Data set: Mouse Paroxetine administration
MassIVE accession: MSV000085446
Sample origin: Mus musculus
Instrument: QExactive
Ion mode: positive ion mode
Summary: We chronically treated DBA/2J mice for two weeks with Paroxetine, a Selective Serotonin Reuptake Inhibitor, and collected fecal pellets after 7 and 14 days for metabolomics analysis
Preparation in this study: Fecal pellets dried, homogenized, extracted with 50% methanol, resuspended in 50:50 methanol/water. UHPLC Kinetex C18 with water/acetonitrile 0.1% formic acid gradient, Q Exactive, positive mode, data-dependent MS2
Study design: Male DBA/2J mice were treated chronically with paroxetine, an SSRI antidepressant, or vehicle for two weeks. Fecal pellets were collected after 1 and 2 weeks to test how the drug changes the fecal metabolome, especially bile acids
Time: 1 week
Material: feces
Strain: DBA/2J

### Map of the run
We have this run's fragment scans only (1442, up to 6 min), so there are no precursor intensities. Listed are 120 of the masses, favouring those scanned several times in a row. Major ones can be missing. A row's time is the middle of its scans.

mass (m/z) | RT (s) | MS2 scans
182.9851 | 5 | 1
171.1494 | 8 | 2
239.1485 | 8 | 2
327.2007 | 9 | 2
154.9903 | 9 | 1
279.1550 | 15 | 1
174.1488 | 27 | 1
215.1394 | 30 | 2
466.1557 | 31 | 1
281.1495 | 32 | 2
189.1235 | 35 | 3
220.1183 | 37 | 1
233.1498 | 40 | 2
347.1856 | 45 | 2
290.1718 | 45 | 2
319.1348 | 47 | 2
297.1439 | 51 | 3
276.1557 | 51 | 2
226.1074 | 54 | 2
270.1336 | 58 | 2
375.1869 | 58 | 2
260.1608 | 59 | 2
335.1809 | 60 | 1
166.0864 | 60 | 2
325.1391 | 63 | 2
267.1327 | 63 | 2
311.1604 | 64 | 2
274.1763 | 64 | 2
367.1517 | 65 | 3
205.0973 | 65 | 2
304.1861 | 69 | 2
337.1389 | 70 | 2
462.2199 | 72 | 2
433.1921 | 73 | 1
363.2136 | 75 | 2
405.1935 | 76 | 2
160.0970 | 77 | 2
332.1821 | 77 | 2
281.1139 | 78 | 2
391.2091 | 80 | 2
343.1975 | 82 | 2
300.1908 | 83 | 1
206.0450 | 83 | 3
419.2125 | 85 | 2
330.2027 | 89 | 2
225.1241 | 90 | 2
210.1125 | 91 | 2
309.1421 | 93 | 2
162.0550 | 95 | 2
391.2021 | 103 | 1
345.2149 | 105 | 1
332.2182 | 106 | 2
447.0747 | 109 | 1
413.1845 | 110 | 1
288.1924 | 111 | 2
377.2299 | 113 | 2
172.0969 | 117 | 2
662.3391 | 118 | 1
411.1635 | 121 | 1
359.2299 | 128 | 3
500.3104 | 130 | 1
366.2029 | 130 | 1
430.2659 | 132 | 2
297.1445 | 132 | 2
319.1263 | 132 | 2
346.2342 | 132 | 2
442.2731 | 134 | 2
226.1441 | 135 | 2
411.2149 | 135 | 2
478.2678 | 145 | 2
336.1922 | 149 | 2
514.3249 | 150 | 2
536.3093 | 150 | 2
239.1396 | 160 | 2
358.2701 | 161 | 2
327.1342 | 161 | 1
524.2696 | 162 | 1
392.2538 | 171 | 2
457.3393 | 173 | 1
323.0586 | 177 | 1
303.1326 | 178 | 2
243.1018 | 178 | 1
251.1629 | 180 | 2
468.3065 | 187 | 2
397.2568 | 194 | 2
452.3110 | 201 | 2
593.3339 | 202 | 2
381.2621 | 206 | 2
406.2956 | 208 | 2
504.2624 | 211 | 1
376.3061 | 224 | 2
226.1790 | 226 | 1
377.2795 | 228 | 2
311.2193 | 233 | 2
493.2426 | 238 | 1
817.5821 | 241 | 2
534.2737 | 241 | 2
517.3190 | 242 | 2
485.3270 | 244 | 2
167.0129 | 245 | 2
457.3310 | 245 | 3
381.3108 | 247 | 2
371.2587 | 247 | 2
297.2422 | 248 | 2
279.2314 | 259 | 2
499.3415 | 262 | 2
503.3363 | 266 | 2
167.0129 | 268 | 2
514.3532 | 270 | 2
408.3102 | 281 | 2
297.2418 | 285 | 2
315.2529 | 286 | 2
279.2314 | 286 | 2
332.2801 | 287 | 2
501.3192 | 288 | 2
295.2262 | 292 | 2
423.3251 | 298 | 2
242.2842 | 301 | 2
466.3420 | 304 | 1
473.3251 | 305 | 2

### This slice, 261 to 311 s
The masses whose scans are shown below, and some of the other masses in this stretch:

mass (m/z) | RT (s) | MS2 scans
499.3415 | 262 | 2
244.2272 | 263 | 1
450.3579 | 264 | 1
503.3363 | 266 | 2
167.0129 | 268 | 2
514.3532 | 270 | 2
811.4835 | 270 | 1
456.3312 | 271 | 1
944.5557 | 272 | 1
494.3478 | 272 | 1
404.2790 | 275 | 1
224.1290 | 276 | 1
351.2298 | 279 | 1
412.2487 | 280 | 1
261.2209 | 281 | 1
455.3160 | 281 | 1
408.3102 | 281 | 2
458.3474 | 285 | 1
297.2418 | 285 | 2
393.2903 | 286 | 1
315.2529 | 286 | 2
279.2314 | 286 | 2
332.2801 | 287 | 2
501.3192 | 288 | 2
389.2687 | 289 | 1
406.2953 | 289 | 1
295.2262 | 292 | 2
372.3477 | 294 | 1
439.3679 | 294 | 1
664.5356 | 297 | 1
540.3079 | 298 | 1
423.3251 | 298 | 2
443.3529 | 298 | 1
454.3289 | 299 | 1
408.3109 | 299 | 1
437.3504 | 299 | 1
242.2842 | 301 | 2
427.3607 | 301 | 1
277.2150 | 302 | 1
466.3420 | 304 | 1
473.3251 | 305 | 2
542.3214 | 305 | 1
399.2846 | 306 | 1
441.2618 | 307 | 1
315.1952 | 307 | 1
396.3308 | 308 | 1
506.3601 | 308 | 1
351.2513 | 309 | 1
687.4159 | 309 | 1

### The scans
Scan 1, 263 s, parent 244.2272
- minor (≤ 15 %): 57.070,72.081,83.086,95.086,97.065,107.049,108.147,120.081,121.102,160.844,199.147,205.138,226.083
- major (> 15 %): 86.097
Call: Likely formula C14H29NO2 ([M+H]+, ion C14H30NO2+). (p = 0.72).
Possible structures for C14H29NO2 [M+H]+ (probability): CCCCCC(CC)NC(CC(C)C)C(=O)O 0.22 | CCCCCC(CC)NC(C(=O)O)C(C)CC 0.09 | not listed 0.69
Peak assignments: 121.102 C9H13+ | 97.065 C6H9O+ | 95.086 C7H11+ | 86.097 C5H12N+ | 83.086 C6H11+ | 72.081 C4H10N+ | 57.070 C4H9+

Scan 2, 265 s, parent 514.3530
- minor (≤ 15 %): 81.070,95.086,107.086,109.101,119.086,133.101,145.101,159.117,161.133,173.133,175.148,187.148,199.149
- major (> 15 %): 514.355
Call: Tentative composition C31H48NO5+. This scan alone may not settle the call. (p = 0.73).
Peak assignments: 514.355 C31H48NO5+ (precursor) | 199.149 C15H19+ | 187.148 C14H19+ | 175.148 C13H19+ | 173.133 C13H17+ | 161.133 C12H17+ | 159.117 C12H15+ | 145.101 C11H13+ | 133.101 C10H13+ | 119.086 C9H11+ | 109.101 C8H13+ | 107.086 C8H11+ | 95.086 C7H11+ | 81.070 C6H9+

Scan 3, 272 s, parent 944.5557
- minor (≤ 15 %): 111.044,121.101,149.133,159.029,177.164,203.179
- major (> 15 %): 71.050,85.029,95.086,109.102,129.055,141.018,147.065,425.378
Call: [M+NH4]+ of C48H78O17; a weak lead is CC1OC(OC2C(OC3C(OC4CCC5(C)C(CCC6(C)C5CC=C5C7CC(C)(C)CC(O)C7(C)CCC56C)C4(C)C)OC(C(=O)O)C(O)C3O)OC(CO)C(O)C2O)C(O)C(O)C1O or something close to it. (p = 0.65). Class: Organooxygen compounds.
Peak assignments: 425.378 C30H49O+ | 203.179 C15H23+ | 177.164 C13H21+ | 159.029 C6H7O5+ | 149.133 C11H17+ | 147.065 C6H11O4+ | 141.018 C6H5O4+ | 129.055 C6H9O3+ | 121.101 C9H13+ | 111.044 C6H7O2+ | 109.102 C8H13+ | 95.086 C7H11+ | 85.029 C4H5O2+ | 71.050 C4H7O+

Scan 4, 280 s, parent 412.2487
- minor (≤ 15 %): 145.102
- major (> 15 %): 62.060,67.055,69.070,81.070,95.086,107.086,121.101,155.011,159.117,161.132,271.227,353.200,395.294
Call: Ion formula C18H39NO7P+; adduct and structure open. (p = 0.98). Class: Glycerophospholipids.
Peak assignments: 271.227 C16H31O3+ | 161.132 C12H17+ | 159.117 C12H15+ | 155.011 C3H8O5P+ | 145.102 C11H13+ | 121.101 C9H13+ | 107.086 C8H11+ | 95.086 C7H11+ | 81.070 C6H9+ | 69.070 C5H9+ | 67.055 C5H7+ | 62.060 C2H8NO+

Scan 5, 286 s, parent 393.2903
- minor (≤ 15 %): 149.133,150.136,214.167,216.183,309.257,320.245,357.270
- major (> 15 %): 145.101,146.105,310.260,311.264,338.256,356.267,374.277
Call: Small ions: 149.133 C11H17+, 145.101 C11H13+.

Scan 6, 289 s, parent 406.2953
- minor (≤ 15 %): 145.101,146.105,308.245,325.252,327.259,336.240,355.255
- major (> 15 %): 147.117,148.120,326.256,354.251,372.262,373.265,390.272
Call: Ion formula C24H40NO4+; adduct and structure open. This scan alone may not settle the call. Much of the strong signal is not assigned to this ion.

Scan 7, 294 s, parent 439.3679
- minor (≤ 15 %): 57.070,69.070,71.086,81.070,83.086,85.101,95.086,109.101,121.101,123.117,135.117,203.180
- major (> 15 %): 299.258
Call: Small ions: 123.117 C9H15+, 109.101 C8H13+, 95.086 C7H11+, 85.101 C6H13+, 83.086 C6H11+, 81.070 C6H9+, 71.086 C5H11+, 69.070 C5H9+, 57.070 C4H9+.

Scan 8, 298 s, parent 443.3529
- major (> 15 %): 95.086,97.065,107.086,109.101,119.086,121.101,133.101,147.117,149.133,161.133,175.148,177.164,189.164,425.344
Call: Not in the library, but it fragments like 22-Hydoxy-2-hopen-1-one (CC(C)(O)C1CCC2(C)C1CCC1(C)C2CCC2C3(C)C(=O)C=CC(C)(C)C3CCC21C) offset by +1.9793 = +O -CH2. Ion C29H47O3+, neutral C29H46O3. The link is tentative.
Peak assignments: 189.164 C14H21+ | 177.164 C13H21+ | 175.148 C13H19+ | 161.133 C12H17+ | 149.133 C11H17+ | 147.117 C11H15+ | 133.101 C10H13+ | 121.101 C9H13+ | 119.086 C9H11+ | 109.101 C8H13+ | 107.086 C8H11+ | 97.065 C6H9O+ | 95.086 C7H11+

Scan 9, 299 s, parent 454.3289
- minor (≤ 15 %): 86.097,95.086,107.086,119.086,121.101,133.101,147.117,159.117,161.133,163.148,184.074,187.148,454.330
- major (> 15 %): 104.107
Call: A weak lead: LPC O-14:0, C22H48NO6P, [M+H]+. (p = 0.54).
Peak assignments: 454.330 C22H49NO6P+ (precursor) | 187.148 C14H19+ | 184.074 C5H15NO4P+ | 163.148 C12H19+ | 161.133 C12H17+ | 159.117 C12H15+ | 147.117 C11H15+ | 133.101 C10H13+ | 121.101 C9H13+ | 119.086 C9H11+ | 107.086 C8H11+ | 104.107 C5H14NO+ | 95.086 C7H11+ | 86.097 C5H12N+

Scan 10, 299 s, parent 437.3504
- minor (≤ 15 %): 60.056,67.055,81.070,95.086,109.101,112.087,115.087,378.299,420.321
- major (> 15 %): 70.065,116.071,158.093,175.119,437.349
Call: Likely formula C24H44N4O3 ([M+H]+, ion C24H45N4O3+). (p = 0.98). Class: Carboxylic acids and derivatives.
Peak assignments: 437.349 C24H45N4O3+ (precursor) | 420.321 C24H42N3O3+ (NH3 lost) | 175.119 C6H15N4O2+ | 158.093 C6H12N3O2+ | 116.071 C5H10NO2+ | 115.087 C5H11N2O+ | 112.087 C5H10N3+ | 109.101 C8H13+ | 95.086 C7H11+ | 81.070 C6H9+ | 70.065 C4H8N+ | 67.055 C5H7+

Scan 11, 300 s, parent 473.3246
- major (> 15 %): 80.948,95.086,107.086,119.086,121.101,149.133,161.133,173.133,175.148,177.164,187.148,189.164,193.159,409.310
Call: Level 3: related to the [M+H-H2O]+ ion of arjunic acid, CC1(C)CCC2(C(=O)O)CCC3(C)C(=CCC4C5(C)CC(O)C(O)C(C)(C)C5CCC43C)C2C1O, with +O -CH2 (+1.9793 Da). That gives C29H45O5+. Treat the relationship as a lead only.
Peak assignments: 409.310 C28H41O2+ (CH2O2 + H2O lost) | 193.159 C13H21O+ | 189.164 C14H21+ | 187.148 C14H19+ | 177.164 C13H21+ | 175.148 C13H19+ | 173.133 C13H17+ | 161.133 C12H17+ | 149.133 C11H17+ | 121.101 C9H13+ | 119.086 C9H11+ | 107.086 C8H11+ | 95.086 C7H11+

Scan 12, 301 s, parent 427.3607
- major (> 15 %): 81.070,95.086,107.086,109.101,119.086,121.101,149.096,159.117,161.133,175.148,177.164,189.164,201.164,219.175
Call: Ion formula C29H47O2+; adduct and structure open. (p = 1.00). Class: Prenol lipids.
Peak assignments: 219.175 C15H23O+ | 201.164 C15H21+ | 189.164 C14H21+ | 177.164 C13H21+ | 175.148 C13H19+ | 161.133 C12H17+ | 159.117 C12H15+ | 149.096 C10H13O+ | 121.101 C9H13+ | 119.086 C9H11+ | 109.101 C8H13+ | 107.086 C8H11+ | 95.086 C7H11+ | 81.070 C6H9+

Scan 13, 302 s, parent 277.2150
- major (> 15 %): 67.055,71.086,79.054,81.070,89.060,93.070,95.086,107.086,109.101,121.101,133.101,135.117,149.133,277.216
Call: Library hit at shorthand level: FA 18:3;O | C18H30O3 | [M+H-H2O]+. Only the carbons, unsaturation and extra oxygens of the chain are known. Belongs to fatty acid.
Peak assignments: 277.216 C18H29O2+ (precursor) | 149.133 C11H17+ | 135.117 C10H15+ | 133.101 C10H13+ | 121.101 C9H13+ | 109.101 C8H13+ | 107.086 C8H11+ | 95.086 C7H11+ | 93.070 C7H9+ | 81.070 C6H9+ | 79.054 C6H7+ | 67.055 C5H7+

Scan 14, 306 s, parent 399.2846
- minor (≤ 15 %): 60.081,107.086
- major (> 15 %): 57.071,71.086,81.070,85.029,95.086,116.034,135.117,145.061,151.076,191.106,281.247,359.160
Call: Ion formula C21H39N2O5+; adduct and structure open. This ion alone may not settle the call. (p = 0.91).
Peak assignments: 281.247 C18H33O2+ | 191.106 C12H15O2+ | 151.076 C9H11O2+ | 145.061 C5H9N2O3+ | 135.117 C10H15+ | 116.034 C4H6NO3+ | 107.086 C8H11+ | 95.086 C7H11+ | 85.029 C4H5O2+ | 81.070 C6H9+ | 71.086 C5H11+ | 60.081 C3H10N+ | 57.071 C4H9+

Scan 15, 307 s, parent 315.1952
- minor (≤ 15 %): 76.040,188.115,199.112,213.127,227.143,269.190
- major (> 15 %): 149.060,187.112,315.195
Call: Putatively 1,4a-dimethyl-9-oxo-7-propan-2-yl-3,4,10,10a-tetrahydro-2H-phenanthrene-1-carboxylic acid (C20H26O3, [M+H]+): CC(C)c1ccc2c(c1)C(=O)CC1C(C)(C(=O)O)CCCC21C. Class: Prenol lipids.
Peak assignments: 315.195 C20H27O3+ (precursor) | 269.190 C19H25O+ (CH2O2 lost) | 227.143 C16H19O+ (C4H8O2 lost) | 213.127 C15H17O+ | 199.112 C14H15O+ | 187.112 C13H15O+

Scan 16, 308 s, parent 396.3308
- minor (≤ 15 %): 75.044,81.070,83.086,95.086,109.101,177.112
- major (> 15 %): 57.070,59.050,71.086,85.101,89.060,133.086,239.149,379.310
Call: Likely formula C20H42O6 ([M+NH4]+, ion C20H46NO6+). (p = 0.95). Class: Organooxygen compounds.
Possible structures for C20H42O6 [M+NH4]+ (probability): 2-[2-[2-[2-(2-decoxyethoxy)ethoxy]ethoxy]ethoxy]ethanol, CCCCCCCCCCOCCOCCOCCOCCOCCO 0.52 | CCCCC(C)CCCCOCCOCCOCCOCCOCCO 0.06 | CCCCCCC(C)CCOCCOCCOCCOCCOCCO 0.05 | CC(C)CCCCCCCOCCOCCOCCOCCOCCO 0.04 | CCCCCC(C)CCCOCCOCCOCCOCCOCCO 0.04 | not listed 0.29
Peak assignments: 239.149 C10H23O6+ | 177.112 C8H17O4+ | 133.086 C6H13O3+ | 109.101 C8H13+ | 95.086 C7H11+ | 89.060 C4H9O2+ | 85.101 C6H13+ | 83.086 C6H11+ | 81.070 C6H9+ | 75.044 C3H7O2+ | 71.086 C5H11+ | 59.050 C3H7O+ | 57.070 C4H9+

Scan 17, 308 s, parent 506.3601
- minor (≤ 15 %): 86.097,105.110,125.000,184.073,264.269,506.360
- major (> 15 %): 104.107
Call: Likely the lipid LPC O-18:2 (C26H52NO6P, [M+H]+). (p = 0.77).
Peak assignments: 506.360 C26H53NO6P+ (precursor) | 264.269 C18H34N+ | 184.073 C5H15NO4P+ | 125.000 C2H6O4P+ | 104.107 C5H14NO+ | 86.097 C5H12N+

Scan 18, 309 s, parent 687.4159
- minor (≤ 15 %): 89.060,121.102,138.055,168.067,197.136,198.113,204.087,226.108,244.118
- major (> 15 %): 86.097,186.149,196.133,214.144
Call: Likely formula C33H55N3O11 ([M+NH4]+, ion C33H59N4O11+). (p = 0.92). Class: Peptidomimetics.
Possible structures for C33H55N3O11 [M+NH4]+ (probability): CC(C)C1OC(=O)C(C(C)C)N(C)C(=O)C(C(C)C)OC(=O)C(C(C)C(=O)O)N(C)C(=O)C(C(C)C)OC(=O)C(C(C)C)N(C)C1=O (in silico) 0.20 | CC(C)C1OC(=O)C(C(C)C)N(C)C(=O)C(C(C)C)OC(=O)C(C(C)C)N(C)C(=O)C(C(C)C(=O)O)OC(=O)C(C(C)C)N(C)C1=O (in silico) 0.03 | not listed 0.77
Peak assignments: 244.118 C11H18NO5+ | 226.108 C11H16NO4+ | 214.144 C11H20NO3+ | 204.087 C8H14NO5+ | 198.113 C10H16NO3+ | 196.133 C11H18NO2+ | 186.149 C10H20NO2+ | 138.055 C7H8NO2+ | 121.102 C9H13+ | 89.060 C4H9O2+ | 86.097 C5H12N+

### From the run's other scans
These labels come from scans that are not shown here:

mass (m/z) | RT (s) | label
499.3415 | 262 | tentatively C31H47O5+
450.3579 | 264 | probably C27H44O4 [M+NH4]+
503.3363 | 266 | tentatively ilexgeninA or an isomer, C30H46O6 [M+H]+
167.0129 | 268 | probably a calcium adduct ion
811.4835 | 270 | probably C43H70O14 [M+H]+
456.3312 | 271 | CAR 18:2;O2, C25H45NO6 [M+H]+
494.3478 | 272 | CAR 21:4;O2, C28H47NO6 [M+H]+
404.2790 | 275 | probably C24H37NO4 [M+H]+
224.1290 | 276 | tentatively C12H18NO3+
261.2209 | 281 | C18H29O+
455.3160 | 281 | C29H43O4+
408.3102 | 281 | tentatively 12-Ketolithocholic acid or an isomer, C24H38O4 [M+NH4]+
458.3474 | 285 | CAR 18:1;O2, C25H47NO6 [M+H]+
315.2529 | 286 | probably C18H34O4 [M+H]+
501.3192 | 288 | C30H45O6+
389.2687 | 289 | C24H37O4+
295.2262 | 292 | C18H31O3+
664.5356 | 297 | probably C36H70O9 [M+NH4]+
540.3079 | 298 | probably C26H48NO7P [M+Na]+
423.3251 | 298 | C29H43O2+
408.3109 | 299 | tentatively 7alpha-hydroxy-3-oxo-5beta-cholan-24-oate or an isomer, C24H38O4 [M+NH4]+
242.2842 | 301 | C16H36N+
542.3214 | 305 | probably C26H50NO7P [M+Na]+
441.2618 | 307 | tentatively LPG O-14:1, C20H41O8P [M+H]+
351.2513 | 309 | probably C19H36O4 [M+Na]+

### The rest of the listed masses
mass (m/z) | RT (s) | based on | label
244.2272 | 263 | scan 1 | probably C14H29NO2 [M+H]+
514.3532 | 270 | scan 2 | tentatively C31H48NO5+
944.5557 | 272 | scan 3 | tentatively CC1OC(OC2C(OC3C(OC4CCC5(C)C(CCC6(C)C5CC=C5C7CC(C)(C)CC(O)C7(C)CCC56C)C4(C)C)OC(C(=O)O)C(O)C3O)OC(CO)C(O)C2O)C(O)C(O)C1O or an isomer, C48H78O17 [M+NH4]+
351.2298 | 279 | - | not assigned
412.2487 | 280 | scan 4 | C18H39NO7P+
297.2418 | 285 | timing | probably [M+H-H2O]+ of the molecule that gives 315.2529 (C18H34O4)
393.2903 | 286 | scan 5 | not assigned
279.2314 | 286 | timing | probably [M+H-2H2O]+ of the molecule that gives 315.2529 (C18H34O4)
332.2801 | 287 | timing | probably [M+NH4]+ of the molecule that gives 315.2529 (C18H34O4)
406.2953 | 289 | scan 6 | probably C24H40NO4+ (the spectrum may be mixed)
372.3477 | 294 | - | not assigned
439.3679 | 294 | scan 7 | not assigned
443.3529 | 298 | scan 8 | C29H47O3+
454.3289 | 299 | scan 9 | tentatively LPC O-14:0, C22H48NO6P [M+H]+
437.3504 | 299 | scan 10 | probably C24H44N4O3 [M+H]+
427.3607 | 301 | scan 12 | C29H47O2+
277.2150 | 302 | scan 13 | putatively FA 18:3;O, C18H30O3 [M+H-H2O]+
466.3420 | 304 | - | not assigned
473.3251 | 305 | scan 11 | C29H45O5+
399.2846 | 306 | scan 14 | probably C21H39N2O5+
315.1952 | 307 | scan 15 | putatively 1,4a-dimethyl-9-oxo-7-propan-2-yl-3,4,10,10a-tetrahydro-2H-phenanthrene-1-carboxylic acid, C20H26O3 [M+H]+
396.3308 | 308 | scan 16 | probably C20H42O6 [M+NH4]+
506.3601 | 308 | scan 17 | likely LPC O-18:2, C26H52NO6P [M+H]+
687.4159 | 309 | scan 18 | probably C33H55N3O11 [M+NH4]+

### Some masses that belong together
- At 286 s, 4 masses probably come from one molecule, C18H34O4: 315.2529 [M+H]+, 332.2801 [M+NH4]+, 297.2418 [M+H-H2O]+ and 279.2314 [M+H-2H2O]+.